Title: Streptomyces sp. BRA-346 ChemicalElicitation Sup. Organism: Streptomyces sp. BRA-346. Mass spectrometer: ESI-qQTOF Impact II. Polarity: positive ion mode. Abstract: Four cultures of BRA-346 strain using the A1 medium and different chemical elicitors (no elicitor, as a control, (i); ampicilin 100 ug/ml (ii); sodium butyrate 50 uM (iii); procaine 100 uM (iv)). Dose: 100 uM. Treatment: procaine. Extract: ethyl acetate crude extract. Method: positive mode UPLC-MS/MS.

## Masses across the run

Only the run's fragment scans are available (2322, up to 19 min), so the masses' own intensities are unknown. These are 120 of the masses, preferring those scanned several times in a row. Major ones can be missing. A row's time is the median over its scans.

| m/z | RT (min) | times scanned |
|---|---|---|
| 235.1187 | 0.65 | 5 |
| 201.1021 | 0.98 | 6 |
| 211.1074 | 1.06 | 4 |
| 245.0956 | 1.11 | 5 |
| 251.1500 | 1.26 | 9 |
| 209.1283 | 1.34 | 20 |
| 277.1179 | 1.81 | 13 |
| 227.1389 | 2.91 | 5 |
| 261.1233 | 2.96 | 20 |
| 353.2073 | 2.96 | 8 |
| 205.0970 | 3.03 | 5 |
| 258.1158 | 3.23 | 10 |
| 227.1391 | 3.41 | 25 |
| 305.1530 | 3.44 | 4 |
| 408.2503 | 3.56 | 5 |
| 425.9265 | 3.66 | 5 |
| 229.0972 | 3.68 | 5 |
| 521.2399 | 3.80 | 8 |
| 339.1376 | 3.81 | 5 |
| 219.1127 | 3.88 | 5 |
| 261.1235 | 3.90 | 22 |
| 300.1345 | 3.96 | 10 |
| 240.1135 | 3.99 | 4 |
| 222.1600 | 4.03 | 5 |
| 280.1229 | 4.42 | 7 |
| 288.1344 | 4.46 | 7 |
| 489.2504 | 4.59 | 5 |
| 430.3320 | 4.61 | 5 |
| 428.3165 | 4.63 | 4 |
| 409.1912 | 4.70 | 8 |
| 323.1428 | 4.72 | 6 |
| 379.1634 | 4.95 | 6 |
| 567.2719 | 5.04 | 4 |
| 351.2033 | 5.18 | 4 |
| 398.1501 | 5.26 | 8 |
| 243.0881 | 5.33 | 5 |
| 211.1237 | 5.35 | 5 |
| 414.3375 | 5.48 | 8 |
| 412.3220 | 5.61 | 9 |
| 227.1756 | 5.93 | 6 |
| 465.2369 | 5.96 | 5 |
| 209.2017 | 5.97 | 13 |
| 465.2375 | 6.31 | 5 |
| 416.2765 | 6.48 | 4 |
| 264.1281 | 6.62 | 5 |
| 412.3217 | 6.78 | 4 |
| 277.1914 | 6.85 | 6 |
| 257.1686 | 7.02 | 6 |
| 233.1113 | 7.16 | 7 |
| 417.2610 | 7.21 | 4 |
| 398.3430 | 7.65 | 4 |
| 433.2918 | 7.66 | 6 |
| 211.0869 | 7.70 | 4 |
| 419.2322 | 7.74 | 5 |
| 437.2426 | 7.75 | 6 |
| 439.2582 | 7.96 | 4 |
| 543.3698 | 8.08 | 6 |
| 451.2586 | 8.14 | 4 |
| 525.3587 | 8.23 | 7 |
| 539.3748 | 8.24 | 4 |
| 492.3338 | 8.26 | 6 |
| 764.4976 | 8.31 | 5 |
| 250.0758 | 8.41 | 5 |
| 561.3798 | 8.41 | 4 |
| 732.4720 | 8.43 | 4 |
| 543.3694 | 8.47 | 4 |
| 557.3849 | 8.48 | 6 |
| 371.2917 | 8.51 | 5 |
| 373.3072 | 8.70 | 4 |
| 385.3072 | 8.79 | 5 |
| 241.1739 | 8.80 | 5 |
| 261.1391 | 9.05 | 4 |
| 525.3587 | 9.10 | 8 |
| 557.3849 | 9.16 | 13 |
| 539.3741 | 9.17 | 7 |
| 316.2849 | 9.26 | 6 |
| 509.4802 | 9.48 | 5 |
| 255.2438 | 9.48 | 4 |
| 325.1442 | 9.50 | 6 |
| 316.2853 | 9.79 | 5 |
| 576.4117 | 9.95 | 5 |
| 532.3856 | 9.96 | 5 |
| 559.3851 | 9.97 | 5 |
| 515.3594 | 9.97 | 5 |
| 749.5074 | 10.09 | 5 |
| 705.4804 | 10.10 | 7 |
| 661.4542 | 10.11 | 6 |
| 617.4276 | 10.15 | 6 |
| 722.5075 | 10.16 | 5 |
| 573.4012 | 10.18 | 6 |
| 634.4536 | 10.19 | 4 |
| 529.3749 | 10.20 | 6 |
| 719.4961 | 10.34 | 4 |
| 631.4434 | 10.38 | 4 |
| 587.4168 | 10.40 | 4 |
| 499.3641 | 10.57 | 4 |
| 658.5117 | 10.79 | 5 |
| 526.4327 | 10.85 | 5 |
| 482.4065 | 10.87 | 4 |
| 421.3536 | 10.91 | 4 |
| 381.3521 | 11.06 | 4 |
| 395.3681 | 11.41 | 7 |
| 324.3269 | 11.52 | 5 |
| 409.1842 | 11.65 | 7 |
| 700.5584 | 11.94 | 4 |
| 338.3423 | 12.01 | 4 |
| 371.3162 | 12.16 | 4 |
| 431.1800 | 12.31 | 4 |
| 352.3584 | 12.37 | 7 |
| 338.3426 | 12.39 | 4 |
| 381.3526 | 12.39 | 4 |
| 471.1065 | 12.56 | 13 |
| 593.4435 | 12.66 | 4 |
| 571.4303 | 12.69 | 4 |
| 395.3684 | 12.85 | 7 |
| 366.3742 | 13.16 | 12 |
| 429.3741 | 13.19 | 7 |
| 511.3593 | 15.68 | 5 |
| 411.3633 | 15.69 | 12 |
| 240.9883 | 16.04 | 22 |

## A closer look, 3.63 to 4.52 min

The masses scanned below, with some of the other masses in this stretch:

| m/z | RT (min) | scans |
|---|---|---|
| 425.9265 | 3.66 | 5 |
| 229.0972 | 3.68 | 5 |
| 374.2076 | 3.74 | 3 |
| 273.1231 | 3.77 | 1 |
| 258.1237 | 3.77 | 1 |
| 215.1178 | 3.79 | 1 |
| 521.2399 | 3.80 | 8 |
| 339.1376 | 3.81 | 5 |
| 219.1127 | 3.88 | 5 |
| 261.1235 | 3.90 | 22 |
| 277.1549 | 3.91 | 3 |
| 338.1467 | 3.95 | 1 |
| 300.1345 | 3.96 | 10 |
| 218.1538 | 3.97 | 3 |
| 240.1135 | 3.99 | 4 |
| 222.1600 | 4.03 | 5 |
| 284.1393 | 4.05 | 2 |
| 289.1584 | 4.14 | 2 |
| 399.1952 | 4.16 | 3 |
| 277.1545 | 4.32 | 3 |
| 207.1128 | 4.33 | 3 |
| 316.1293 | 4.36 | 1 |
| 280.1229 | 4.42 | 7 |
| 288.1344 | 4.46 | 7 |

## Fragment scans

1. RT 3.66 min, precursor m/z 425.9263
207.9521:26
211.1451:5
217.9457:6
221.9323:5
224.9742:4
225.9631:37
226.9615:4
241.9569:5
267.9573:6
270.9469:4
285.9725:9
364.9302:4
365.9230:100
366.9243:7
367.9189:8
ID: Reads as inorganic or metal-containing ion. Estimated probability 0.80.

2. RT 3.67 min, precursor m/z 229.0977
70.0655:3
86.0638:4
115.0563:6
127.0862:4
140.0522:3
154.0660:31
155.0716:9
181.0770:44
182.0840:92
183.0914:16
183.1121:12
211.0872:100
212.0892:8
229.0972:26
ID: Ion formula probably C13H13N2O2+. This spectrum alone may not be enough to confirm it. Estimated probability 0.80.
Assigned peaks:
- 229.0972: C13H13N2O2+ (precursor)
- 211.0872: C13H11N2O+
- 182.0840: C12H10N2+•
- 181.0770: C12H9N2+
- 154.0660: C11H8N+
Candidates for C13H12N2O2 [M+H]+, with the chance of each:
- 1-(9H-pyrido[3,4-b]indol-1-yl)ethane-1,2-diol, OCC(O)c1nccc2c1[nH]c1ccccc12 35%
- [1-(hydroxymethyl)-9H-pyrido[3,4-b]indol-3-yl]methanol, OCc1cc2c([nH]c3ccccc32)c(CO)n1 4%
- [6-(hydroxymethyl)-1H-benzo[f]benzimidazol-7-yl]methanol, OCc1cc2cc3nc[nH]c3cc2cc1CO 4%
- other 57%

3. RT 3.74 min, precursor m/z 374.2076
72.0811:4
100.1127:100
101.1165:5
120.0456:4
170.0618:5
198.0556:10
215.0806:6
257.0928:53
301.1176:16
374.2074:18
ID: Likely formula C20H27N3O4 ([M+H]+, ion C20H28N3O4+). Estimated probability 0.78.
Assigned peaks:
- 374.2074: C20H28N3O4+ (precursor)
- 257.0928: C14H13N2O3+
- 198.0556: C12H8NO2+
- 170.0618: C11H8NO+
- 100.1127: C6H14N+
- 72.0811: C4H10N+

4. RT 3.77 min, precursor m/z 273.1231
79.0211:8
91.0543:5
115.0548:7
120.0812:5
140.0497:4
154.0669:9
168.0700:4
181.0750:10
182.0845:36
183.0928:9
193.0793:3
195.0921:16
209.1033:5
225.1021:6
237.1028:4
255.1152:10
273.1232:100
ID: Precursor loses 2 H2O to 237.1028. Tentative formulas, best first: C15H17N2O3+ 0.85. Top candidate: [M+H]+ of C15H16N2O3. Assuming C15H17N2O3+: assigned ions: 255.1152 C15H15N2O2+, 237.1028 C15H13N2O+, 195.0921 C13H11N2+, 183.0928 C12H11N2+, 154.0669 C11H8N+, 140.0497 C10H6N+, 120.0812 C8H10N+, 115.0548 C9H7+, 91.0543 C7H7+. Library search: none.

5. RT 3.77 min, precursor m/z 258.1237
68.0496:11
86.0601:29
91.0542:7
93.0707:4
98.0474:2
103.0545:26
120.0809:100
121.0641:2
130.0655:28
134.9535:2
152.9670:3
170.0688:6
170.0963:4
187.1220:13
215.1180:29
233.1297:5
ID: Ion formula probably C14H16N3O2+. Estimated probability 0.51.
Assigned peaks:
- 130.0655: C9H8N+
- 120.0809: C8H10N+
- 103.0545: C8H7+
- 91.0542: C7H7+
- 86.0601: C4H8NO+
- 68.0496: C4H6N+

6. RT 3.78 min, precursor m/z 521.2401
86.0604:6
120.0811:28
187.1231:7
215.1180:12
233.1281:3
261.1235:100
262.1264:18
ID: Composition C28H33N4O6+; not identified further. This ion alone may not settle the call.

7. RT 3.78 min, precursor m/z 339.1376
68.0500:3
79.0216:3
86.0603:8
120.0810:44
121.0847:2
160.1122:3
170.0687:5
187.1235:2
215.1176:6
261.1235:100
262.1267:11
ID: Small ions: 120.0810 C8H10N+, 86.0603 C4H8NO+. No formula scored well. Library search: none.

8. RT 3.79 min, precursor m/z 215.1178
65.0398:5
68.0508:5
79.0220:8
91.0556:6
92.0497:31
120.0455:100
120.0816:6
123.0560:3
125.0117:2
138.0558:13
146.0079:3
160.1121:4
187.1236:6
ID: Likely formula C13H14N2O ([M+H]+, ion C13H15N2O+). Estimated probability 0.86.
Assigned peaks:
- 187.1236: C12H15N2+
- 120.0816: C8H10N+
- 120.0455: C7H6NO+
- 92.0497: C6H6N+
- 91.0556: C7H7+
- 68.0508: C4H6N+
- 65.0398: C5H5+

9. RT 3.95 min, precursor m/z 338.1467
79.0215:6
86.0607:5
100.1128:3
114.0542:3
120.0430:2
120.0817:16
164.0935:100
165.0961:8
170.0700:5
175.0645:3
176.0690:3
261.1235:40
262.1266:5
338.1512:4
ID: Likely formula C14H19N5O5 ([M+H]+, ion C14H20N5O5+). Estimated probability 0.86. Class: Purine nucleosides. A better scan would help confirm this.
Assigned peaks:
- 338.1512: C14H20N5O5+ (precursor)
- 261.1235: C12H15N5O2+•
- 120.0817: C8H10N+
- 86.0607: C4H8NO+

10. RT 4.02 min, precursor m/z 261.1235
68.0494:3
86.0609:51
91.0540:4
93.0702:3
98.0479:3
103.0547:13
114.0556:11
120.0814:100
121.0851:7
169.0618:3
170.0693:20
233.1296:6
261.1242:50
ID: Composition C14H17N2O3+; not identified further. Estimated probability 1.00. Class: Carboxylic acids and derivatives.
Assigned peaks:
- 261.1242: C14H17N2O3+ (precursor)
- 233.1296: C13H17N2O2+
- 170.0693: C7H10N2O3+•
- 120.0814: C8H10N+
- 114.0556: C5H8NO2+
- 103.0547: C8H7+
- 91.0540: C7H7+
- 86.0609: C4H8NO+

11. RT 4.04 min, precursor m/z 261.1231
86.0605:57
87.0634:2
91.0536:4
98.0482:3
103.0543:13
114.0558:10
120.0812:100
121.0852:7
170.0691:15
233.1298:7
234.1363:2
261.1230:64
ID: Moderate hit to cyclo(-L-Phe-D-6-Hyp), O=C1C(Cc2ccccc2)NC(=O)C2(O)CCCN12; C14H16N2O3 as [M+H]+. The formula is firmer than the structure. (Organic acids and derivatives > Carboxylic acids and derivatives).
Assigned peaks:
- 261.1230: C14H17N2O3+ (precursor)
- 120.0812: C8H10N+
- 114.0558: C5H8NO2+
- 103.0543: C8H7+
- 86.0605: C4H8NO+

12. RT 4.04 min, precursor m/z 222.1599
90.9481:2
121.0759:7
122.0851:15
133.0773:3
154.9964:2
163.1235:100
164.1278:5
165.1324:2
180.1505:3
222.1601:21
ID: Likely formula C12H19N3O ([M+H]+, ion C12H20N3O+). Estimated probability 0.97.
Assigned peaks:
- 222.1601: C12H20N3O+ (precursor)
- 163.1235: C10H15N2+
- 122.0851: C7H10N2+•
- 121.0759: C7H9N2+

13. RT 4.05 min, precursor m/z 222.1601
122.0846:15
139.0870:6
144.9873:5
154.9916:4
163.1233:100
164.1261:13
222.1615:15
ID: Likely formula C12H19N3O ([M+H]+, ion C12H20N3O+). Estimated probability 0.96.
Assigned peaks:
- 222.1615: C12H20N3O+ (precursor)
- 163.1233: C10H15N2+
- 139.0870: C7H11N2O+
- 122.0846: C7H10N2+•

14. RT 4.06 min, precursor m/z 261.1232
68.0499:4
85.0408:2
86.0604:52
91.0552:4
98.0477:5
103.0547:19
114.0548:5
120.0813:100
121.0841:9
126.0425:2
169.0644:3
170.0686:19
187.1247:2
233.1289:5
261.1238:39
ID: Composition C14H17N2O3+; not identified further. Estimated probability 1.00. Class: Carboxylic acids and derivatives.
Assigned peaks:
- 261.1238: C14H17N2O3+ (precursor)
- 233.1289: C13H17N2O2+
- 170.0686: C7H10N2O3+•
- 120.0813: C8H10N+
- 114.0548: C5H8NO2+
- 103.0547: C8H7+
- 86.0604: C4H8NO+
- 68.0499: C4H6N+

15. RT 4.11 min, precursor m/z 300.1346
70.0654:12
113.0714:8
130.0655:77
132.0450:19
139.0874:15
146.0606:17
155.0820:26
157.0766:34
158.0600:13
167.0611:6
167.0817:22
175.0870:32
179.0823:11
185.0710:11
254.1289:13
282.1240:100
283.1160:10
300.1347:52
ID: Composition C16H18N3O3+; not identified further. Estimated probability 1.00. Class: Indoles and derivatives.
Assigned peaks:
- 300.1347: C16H18N3O3+ (precursor)
- 185.0710: C11H9N2O+
- 179.0823: C9H11N2O2+
- 175.0870: C10H11N2O+
- 167.0817: C8H11N2O2+
- 167.0611: C11H7N2+
- 158.0600: C10H8NO+
- 157.0766: C10H9N2+
- 155.0820: C7H11N2O2+
- 146.0606: C9H8NO+
- 139.0874: C7H11N2O+
- 132.0450: C8H6NO+
- 130.0655: C9H8N+
- 113.0714: C5H9N2O+
- 70.0654: C4H8N+

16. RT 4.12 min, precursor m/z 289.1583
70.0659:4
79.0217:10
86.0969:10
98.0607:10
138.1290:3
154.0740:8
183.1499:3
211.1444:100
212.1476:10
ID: Small ions: 98.0607 C5H8NO+, 86.0969 C5H12N+. No formula scored well. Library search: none.

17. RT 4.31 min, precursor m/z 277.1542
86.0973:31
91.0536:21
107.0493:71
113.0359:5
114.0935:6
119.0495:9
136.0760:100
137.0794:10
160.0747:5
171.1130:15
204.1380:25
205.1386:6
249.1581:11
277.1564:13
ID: Level 2: Cyclo(Tyr-Leu) | C15H20N2O3 | [M+H]+ | CC(C)CC1NC(=O)C(Cc2ccc(O)cc2)NC1=O Stereochemistry is not determined. Compound class: Organic acids and derivatives > Carboxylic acids and derivatives.
Assigned peaks:
- 277.1564: C15H21N2O3+ (precursor)
- 171.1130: C8H15N2O2+
- 136.0760: C8H10NO+
- 119.0495: C8H7O+
- 113.0359: C4H5N2O2+
- 107.0493: C7H7O+
- 86.0973: C5H12N+

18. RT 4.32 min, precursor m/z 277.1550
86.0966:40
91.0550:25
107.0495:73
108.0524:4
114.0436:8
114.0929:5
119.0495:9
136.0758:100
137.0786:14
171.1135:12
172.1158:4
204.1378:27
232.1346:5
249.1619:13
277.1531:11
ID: [M+H]+ of Cyclo(Tyr-Leu) (C15H20N2O3); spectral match. CC(C)CC1NC(=O)C(Cc2ccc(O)cc2)NC1=O No standard was run, so an isomer is possible. (Organic acids and derivatives > Carboxylic acids and derivatives).
Assigned peaks:
- 277.1531: C15H21N2O3+ (precursor)
- 249.1619: C14H21N2O2+
- 232.1346: C14H18NO2+
- 171.1135: C8H15N2O2+
- 136.0758: C8H10NO+
- 119.0495: C8H7O+
- 114.0929: C6H12NO+
- 107.0495: C7H7O+
- 91.0550: C7H7+
- 86.0966: C5H12N+

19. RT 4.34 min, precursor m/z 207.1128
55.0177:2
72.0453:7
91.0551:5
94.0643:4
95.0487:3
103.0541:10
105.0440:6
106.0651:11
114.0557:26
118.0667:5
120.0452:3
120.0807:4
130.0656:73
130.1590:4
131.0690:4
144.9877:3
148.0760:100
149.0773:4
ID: Likely formula C11H14N2O2 ([M+H]+, ion C11H15N2O2+). Estimated probability 0.89.
Assigned peaks:
- 148.0760: C9H10NO+
- 130.0656: C9H8N+
- 118.0667: C8H8N+
- 114.0557: C5H8NO2+
- 106.0651: C7H8N+
- 103.0541: C8H7+
- 91.0551: C7H7+
- 72.0453: C3H6NO+
Candidates for C11H14N2O2 [M+H]+, with the chance of each:
- N-Acetylkynuramine, CC(=O)NCCC(=O)c1ccccc1N 45%
- other 55%

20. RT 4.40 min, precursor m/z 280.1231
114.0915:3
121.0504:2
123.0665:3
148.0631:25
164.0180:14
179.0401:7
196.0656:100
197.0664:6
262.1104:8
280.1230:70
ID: Likely formula C12H17N5OS ([M+H]+, ion C12H18N5OS+). Estimated probability 0.99. Class: Imidazopyrimidines.
Assigned peaks:
- 280.1230: C12H18N5OS+ (precursor)
- 196.0656: C7H10N5S+
- 179.0401: C7H7N4S+
- 164.0180: C8H6NOS+
- 148.0631: C6H6N5+

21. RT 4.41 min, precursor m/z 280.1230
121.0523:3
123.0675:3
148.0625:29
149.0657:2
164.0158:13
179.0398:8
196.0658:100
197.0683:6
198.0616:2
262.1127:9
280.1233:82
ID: Likely formula C12H17N5OS ([M+H]+, ion C12H18N5OS+). Estimated probability 0.99. Class: Imidazopyrimidines.
Assigned peaks:
- 280.1233: C12H18N5OS+ (precursor)
- 262.1127: C12H16N5S+
- 196.0658: C7H10N5S+
- 179.0398: C7H7N4S+
- 164.0158: C6H4N4S+•
- 148.0625: C6H6N5+

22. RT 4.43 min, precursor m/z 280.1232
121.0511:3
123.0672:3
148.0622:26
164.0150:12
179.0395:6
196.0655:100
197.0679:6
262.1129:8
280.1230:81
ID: Likely formula C12H17N5OS ([M+H]+, ion C12H18N5OS+). Estimated probability 0.99. Class: Imidazopyrimidines.
Assigned peaks:
- 280.1230: C12H18N5OS+ (precursor)
- 262.1129: C12H16N5S+
- 196.0655: C7H10N5S+
- 179.0395: C7H7N4S+
- 148.0622: C6H6N5+

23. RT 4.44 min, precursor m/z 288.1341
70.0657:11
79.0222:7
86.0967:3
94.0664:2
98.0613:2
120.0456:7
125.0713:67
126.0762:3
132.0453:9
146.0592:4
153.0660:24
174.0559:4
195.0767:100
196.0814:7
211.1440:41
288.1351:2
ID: Composition C15H18N3O3+; not identified further. Estimated probability 1.00.
Assigned peaks:
- 288.1351: C15H18N3O3+ (precursor)
- 195.0767: C9H11N2O3+
- 174.0559: C10H8NO2+
- 153.0660: C7H9N2O2+
- 132.0453: C8H6NO+
- 125.0713: C6H9N2O+
- 120.0456: C7H6NO+
- 70.0657: C4H8N+

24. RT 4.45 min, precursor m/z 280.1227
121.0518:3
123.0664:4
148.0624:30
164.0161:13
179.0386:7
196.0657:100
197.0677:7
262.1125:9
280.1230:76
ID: Likely formula C12H17N5OS ([M+H]+, ion C12H18N5OS+). Estimated probability 0.99. Class: Imidazopyrimidines.
Assigned peaks:
- 280.1230: C12H18N5OS+ (precursor)
- 196.0657: C7H10N5S+
- 164.0161: C6H4N4S+•
- 148.0624: C6H6N5+
- 123.0664: C5H7N4+

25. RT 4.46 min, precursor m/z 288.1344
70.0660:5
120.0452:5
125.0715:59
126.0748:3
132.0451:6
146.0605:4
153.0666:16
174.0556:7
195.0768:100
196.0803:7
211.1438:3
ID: Composition C15H18N3O3+; not identified further. Estimated probability 1.00.
Assigned peaks:
- 195.0768: C9H11N2O3+
- 174.0556: C10H8NO2+
- 153.0666: C7H9N2O2+
- 146.0605: C9H8NO+
- 132.0451: C8H6NO+
- 125.0715: C6H9N2O+
- 120.0452: C7H6NO+
- 70.0660: C4H8N+

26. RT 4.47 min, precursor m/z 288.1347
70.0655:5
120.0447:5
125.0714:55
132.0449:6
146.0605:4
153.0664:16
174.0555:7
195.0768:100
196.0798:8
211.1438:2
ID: Composition C15H18N3O3+; not identified further. Estimated probability 1.00.
Assigned peaks:
- 195.0768: C9H11N2O3+
- 174.0555: C10H8NO2+
- 153.0664: C7H9N2O2+
- 132.0449: C8H6NO+
- 125.0714: C6H9N2O+
- 120.0447: C7H6NO+
- 70.0655: C4H8N+

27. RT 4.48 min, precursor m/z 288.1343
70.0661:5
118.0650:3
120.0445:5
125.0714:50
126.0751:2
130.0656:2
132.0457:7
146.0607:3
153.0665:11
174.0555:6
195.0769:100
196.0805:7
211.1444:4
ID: Composition C15H18N3O3+; not identified further. Estimated probability 1.00.
Assigned peaks:
- 195.0769: C9H11N2O3+
- 174.0555: C10H8NO2+
- 153.0665: C7H9N2O2+
- 132.0457: C8H6NO+
- 125.0714: C6H9N2O+
- 120.0445: C7H6NO+
- 70.0661: C4H8N+

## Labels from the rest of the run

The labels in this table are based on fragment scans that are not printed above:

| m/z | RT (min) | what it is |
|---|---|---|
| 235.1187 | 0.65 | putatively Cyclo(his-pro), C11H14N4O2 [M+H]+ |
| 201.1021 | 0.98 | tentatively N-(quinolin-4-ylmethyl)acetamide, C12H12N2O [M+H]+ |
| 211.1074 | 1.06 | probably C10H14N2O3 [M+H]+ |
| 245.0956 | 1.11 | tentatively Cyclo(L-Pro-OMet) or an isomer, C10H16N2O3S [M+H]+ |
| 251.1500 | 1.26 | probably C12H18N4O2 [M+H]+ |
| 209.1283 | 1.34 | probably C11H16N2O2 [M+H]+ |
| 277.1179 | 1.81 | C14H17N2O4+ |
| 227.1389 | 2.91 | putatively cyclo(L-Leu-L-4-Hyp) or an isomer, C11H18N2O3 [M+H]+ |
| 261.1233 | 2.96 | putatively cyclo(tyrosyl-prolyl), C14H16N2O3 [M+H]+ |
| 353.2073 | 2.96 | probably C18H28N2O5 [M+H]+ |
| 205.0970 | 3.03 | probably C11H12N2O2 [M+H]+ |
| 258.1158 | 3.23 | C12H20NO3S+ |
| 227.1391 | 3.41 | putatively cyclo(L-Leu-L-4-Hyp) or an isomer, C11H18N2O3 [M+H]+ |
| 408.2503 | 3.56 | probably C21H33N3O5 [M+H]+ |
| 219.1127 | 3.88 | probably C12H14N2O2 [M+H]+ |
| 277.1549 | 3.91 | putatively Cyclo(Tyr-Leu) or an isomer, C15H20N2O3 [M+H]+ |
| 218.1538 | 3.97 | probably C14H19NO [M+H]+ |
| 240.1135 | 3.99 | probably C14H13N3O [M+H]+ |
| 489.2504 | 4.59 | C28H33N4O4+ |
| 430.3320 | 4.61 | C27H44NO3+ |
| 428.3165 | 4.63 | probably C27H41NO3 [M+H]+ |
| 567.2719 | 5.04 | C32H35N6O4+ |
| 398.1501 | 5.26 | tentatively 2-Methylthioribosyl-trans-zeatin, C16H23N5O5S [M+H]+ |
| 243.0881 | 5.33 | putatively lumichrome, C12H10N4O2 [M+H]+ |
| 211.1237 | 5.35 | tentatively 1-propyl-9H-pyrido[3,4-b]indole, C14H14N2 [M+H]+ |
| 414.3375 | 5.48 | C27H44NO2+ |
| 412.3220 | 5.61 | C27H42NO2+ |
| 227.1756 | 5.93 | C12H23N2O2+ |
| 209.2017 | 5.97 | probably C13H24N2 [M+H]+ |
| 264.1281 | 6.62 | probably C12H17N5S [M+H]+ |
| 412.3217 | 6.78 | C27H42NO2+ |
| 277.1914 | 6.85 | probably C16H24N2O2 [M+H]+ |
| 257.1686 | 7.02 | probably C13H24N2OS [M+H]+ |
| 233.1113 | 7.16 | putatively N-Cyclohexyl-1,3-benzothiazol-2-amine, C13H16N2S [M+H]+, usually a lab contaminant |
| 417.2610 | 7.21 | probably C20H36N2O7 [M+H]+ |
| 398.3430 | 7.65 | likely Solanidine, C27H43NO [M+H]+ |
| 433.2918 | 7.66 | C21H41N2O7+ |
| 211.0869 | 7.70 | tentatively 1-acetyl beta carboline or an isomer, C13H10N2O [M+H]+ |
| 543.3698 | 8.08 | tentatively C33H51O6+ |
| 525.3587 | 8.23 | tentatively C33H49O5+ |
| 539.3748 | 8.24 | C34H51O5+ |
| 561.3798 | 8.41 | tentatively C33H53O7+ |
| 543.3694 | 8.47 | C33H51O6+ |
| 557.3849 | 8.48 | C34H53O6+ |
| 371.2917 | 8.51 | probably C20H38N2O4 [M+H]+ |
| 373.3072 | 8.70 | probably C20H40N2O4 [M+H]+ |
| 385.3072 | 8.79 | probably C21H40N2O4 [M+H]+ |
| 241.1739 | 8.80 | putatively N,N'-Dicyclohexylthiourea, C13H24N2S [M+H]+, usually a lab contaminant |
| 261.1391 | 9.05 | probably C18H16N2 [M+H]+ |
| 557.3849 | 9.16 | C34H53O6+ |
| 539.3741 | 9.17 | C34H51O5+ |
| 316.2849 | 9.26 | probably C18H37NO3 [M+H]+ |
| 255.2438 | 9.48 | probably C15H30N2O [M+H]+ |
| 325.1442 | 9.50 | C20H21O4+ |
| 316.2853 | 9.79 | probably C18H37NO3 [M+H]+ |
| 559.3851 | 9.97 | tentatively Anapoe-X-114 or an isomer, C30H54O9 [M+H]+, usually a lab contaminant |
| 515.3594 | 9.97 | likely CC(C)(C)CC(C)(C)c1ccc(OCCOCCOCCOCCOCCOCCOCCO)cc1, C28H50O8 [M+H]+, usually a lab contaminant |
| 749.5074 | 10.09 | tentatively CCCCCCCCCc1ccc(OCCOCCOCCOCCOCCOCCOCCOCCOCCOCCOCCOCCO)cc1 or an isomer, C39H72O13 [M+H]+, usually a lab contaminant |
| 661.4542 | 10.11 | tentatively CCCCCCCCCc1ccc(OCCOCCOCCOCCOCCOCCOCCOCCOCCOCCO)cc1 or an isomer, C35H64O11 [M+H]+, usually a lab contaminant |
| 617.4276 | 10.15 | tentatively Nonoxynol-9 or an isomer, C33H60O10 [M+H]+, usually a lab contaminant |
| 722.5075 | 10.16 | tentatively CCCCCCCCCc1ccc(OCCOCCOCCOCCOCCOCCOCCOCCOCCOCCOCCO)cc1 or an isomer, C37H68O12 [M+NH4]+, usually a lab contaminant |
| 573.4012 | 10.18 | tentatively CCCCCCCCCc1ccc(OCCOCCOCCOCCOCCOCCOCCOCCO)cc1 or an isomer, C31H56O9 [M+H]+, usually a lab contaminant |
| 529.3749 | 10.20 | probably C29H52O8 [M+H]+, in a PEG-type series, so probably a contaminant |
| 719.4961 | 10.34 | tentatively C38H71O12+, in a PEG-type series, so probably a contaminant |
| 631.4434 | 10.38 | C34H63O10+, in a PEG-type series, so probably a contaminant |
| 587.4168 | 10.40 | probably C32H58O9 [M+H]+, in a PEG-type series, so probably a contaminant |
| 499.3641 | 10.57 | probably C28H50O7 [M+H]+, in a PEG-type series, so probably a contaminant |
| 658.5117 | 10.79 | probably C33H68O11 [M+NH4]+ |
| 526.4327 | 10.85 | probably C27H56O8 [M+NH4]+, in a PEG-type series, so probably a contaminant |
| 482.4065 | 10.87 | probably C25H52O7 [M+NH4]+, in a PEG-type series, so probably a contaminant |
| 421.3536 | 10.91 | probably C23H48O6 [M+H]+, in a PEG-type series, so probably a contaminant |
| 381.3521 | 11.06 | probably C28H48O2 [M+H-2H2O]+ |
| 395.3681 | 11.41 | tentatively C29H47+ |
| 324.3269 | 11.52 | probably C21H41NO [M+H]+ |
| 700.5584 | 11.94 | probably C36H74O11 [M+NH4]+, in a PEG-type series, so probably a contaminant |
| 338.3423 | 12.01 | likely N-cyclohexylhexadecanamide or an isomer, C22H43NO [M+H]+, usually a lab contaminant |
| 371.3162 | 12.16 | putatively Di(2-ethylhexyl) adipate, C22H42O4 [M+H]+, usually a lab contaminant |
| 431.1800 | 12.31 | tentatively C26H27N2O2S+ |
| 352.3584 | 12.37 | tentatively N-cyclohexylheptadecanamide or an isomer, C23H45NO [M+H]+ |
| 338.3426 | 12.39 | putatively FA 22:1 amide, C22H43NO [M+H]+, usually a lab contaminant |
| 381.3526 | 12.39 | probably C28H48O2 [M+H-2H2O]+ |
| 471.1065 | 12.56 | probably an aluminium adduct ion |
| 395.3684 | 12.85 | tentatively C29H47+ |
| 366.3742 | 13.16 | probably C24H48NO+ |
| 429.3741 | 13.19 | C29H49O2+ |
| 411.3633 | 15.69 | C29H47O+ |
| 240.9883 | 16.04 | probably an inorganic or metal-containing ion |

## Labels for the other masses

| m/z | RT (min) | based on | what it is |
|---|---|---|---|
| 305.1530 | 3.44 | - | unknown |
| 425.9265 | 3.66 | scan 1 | probably an inorganic or metal-containing ion |
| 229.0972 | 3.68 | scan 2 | tentatively C13H13N2O2+ |
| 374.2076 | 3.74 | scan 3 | probably C20H27N3O4 [M+H]+ |
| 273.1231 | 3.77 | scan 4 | unknown |
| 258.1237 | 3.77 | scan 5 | tentatively C14H16N3O2+ |
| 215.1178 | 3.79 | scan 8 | probably C13H14N2O [M+H]+ |
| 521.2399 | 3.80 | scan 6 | probably C28H33N4O6+ |
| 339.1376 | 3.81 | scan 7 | unknown |
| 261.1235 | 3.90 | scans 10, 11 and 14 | tentatively cyclo(-L-Phe-D-6-Hyp) or an isomer, C14H16N2O3 [M+H]+ |
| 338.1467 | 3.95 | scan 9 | probably C14H19N5O5 [M+H]+ |
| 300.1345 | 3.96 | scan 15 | C16H18N3O3+ |
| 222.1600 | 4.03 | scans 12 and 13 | probably C12H19N3O [M+H]+ |
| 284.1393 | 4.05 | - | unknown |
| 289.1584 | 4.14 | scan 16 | unknown |
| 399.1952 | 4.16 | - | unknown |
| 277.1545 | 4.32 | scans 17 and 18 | putatively Cyclo(Tyr-Leu) or an isomer, C15H20N2O3 [M+H]+ |
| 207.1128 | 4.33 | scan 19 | probably C11H14N2O2 [M+H]+ |
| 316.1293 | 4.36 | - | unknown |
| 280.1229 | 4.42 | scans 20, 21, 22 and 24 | probably C12H17N5OS [M+H]+ |
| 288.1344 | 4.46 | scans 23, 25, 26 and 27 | C15H18N3O3+ |
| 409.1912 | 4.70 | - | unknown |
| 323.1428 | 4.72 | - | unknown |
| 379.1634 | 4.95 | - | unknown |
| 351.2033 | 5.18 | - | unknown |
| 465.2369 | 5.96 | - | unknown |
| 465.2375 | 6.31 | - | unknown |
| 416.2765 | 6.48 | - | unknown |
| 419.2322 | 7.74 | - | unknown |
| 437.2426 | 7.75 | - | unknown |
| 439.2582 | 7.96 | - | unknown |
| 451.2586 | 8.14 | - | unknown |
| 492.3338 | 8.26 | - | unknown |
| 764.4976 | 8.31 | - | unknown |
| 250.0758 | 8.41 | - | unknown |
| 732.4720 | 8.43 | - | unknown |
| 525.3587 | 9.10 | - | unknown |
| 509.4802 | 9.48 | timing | probably [2M+H]+ of the molecule that gives 255.2438 (C15H30N2O) |
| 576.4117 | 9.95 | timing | probably [M+NH4]+ of the molecule that gives 559.3851 (tentatively Anapoe-X-114 or an isomer), usually a lab contaminant |
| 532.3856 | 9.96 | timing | probably [M+NH4]+ of the molecule that gives 515.3594 (C28H50O8), usually a lab contaminant |
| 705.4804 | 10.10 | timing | probably [M+H]+ of the molecule that gives 722.5075 (C37H68O12), usually a lab contaminant |
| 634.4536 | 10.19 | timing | probably [M+NH4]+ of the molecule that gives 617.4276 (tentatively Nonoxynol-9 or an isomer), usually a lab contaminant |
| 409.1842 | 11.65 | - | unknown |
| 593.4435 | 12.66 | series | probably a PEG-type polymer or detergent, in a series 44.026 Da apart in neutral mass |
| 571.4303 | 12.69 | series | probably a PEG-type polymer or detergent, in a series 44.026 Da apart in neutral mass |
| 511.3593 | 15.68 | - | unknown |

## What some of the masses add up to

- At 9.48 min, 2 masses probably come from one molecule, C15H30N2O: 255.2438 [M+H]+ and 509.4802 [2M+H]+.
- At 9.97 min, 2 masses probably come from one molecule, tentatively Anapoe-X-114 or an isomer (C30H54O9), usually a lab contaminant: 559.3851 [M+H]+ and 576.4117 [M+NH4]+.
- At 9.97 min, 2 masses probably come from one molecule, likely CC(C)(C)CC(C)(C)c1ccc(OCCOCCOCCOCCOCCOCCOCCO)cc1 (C28H50O8), usually a lab contaminant: 515.3594 [M+H]+ and 532.3856 [M+NH4]+.
- At 10.15 min, 2 masses probably come from one molecule, tentatively Nonoxynol-9 or an isomer (C33H60O10), usually a lab contaminant: 617.4276 [M+H]+ and 634.4536 [M+NH4]+.
- At 10.16 min, 2 masses probably come from one molecule, tentatively CCCCCCCCCc1ccc(OCCOCCOCCOCCOCCOCCOCCOCCOCCOCCOCCO)cc1 or an isomer (C37H68O12), usually a lab contaminant: 722.5075 [M+NH4]+ and 705.4804 [M+H]+.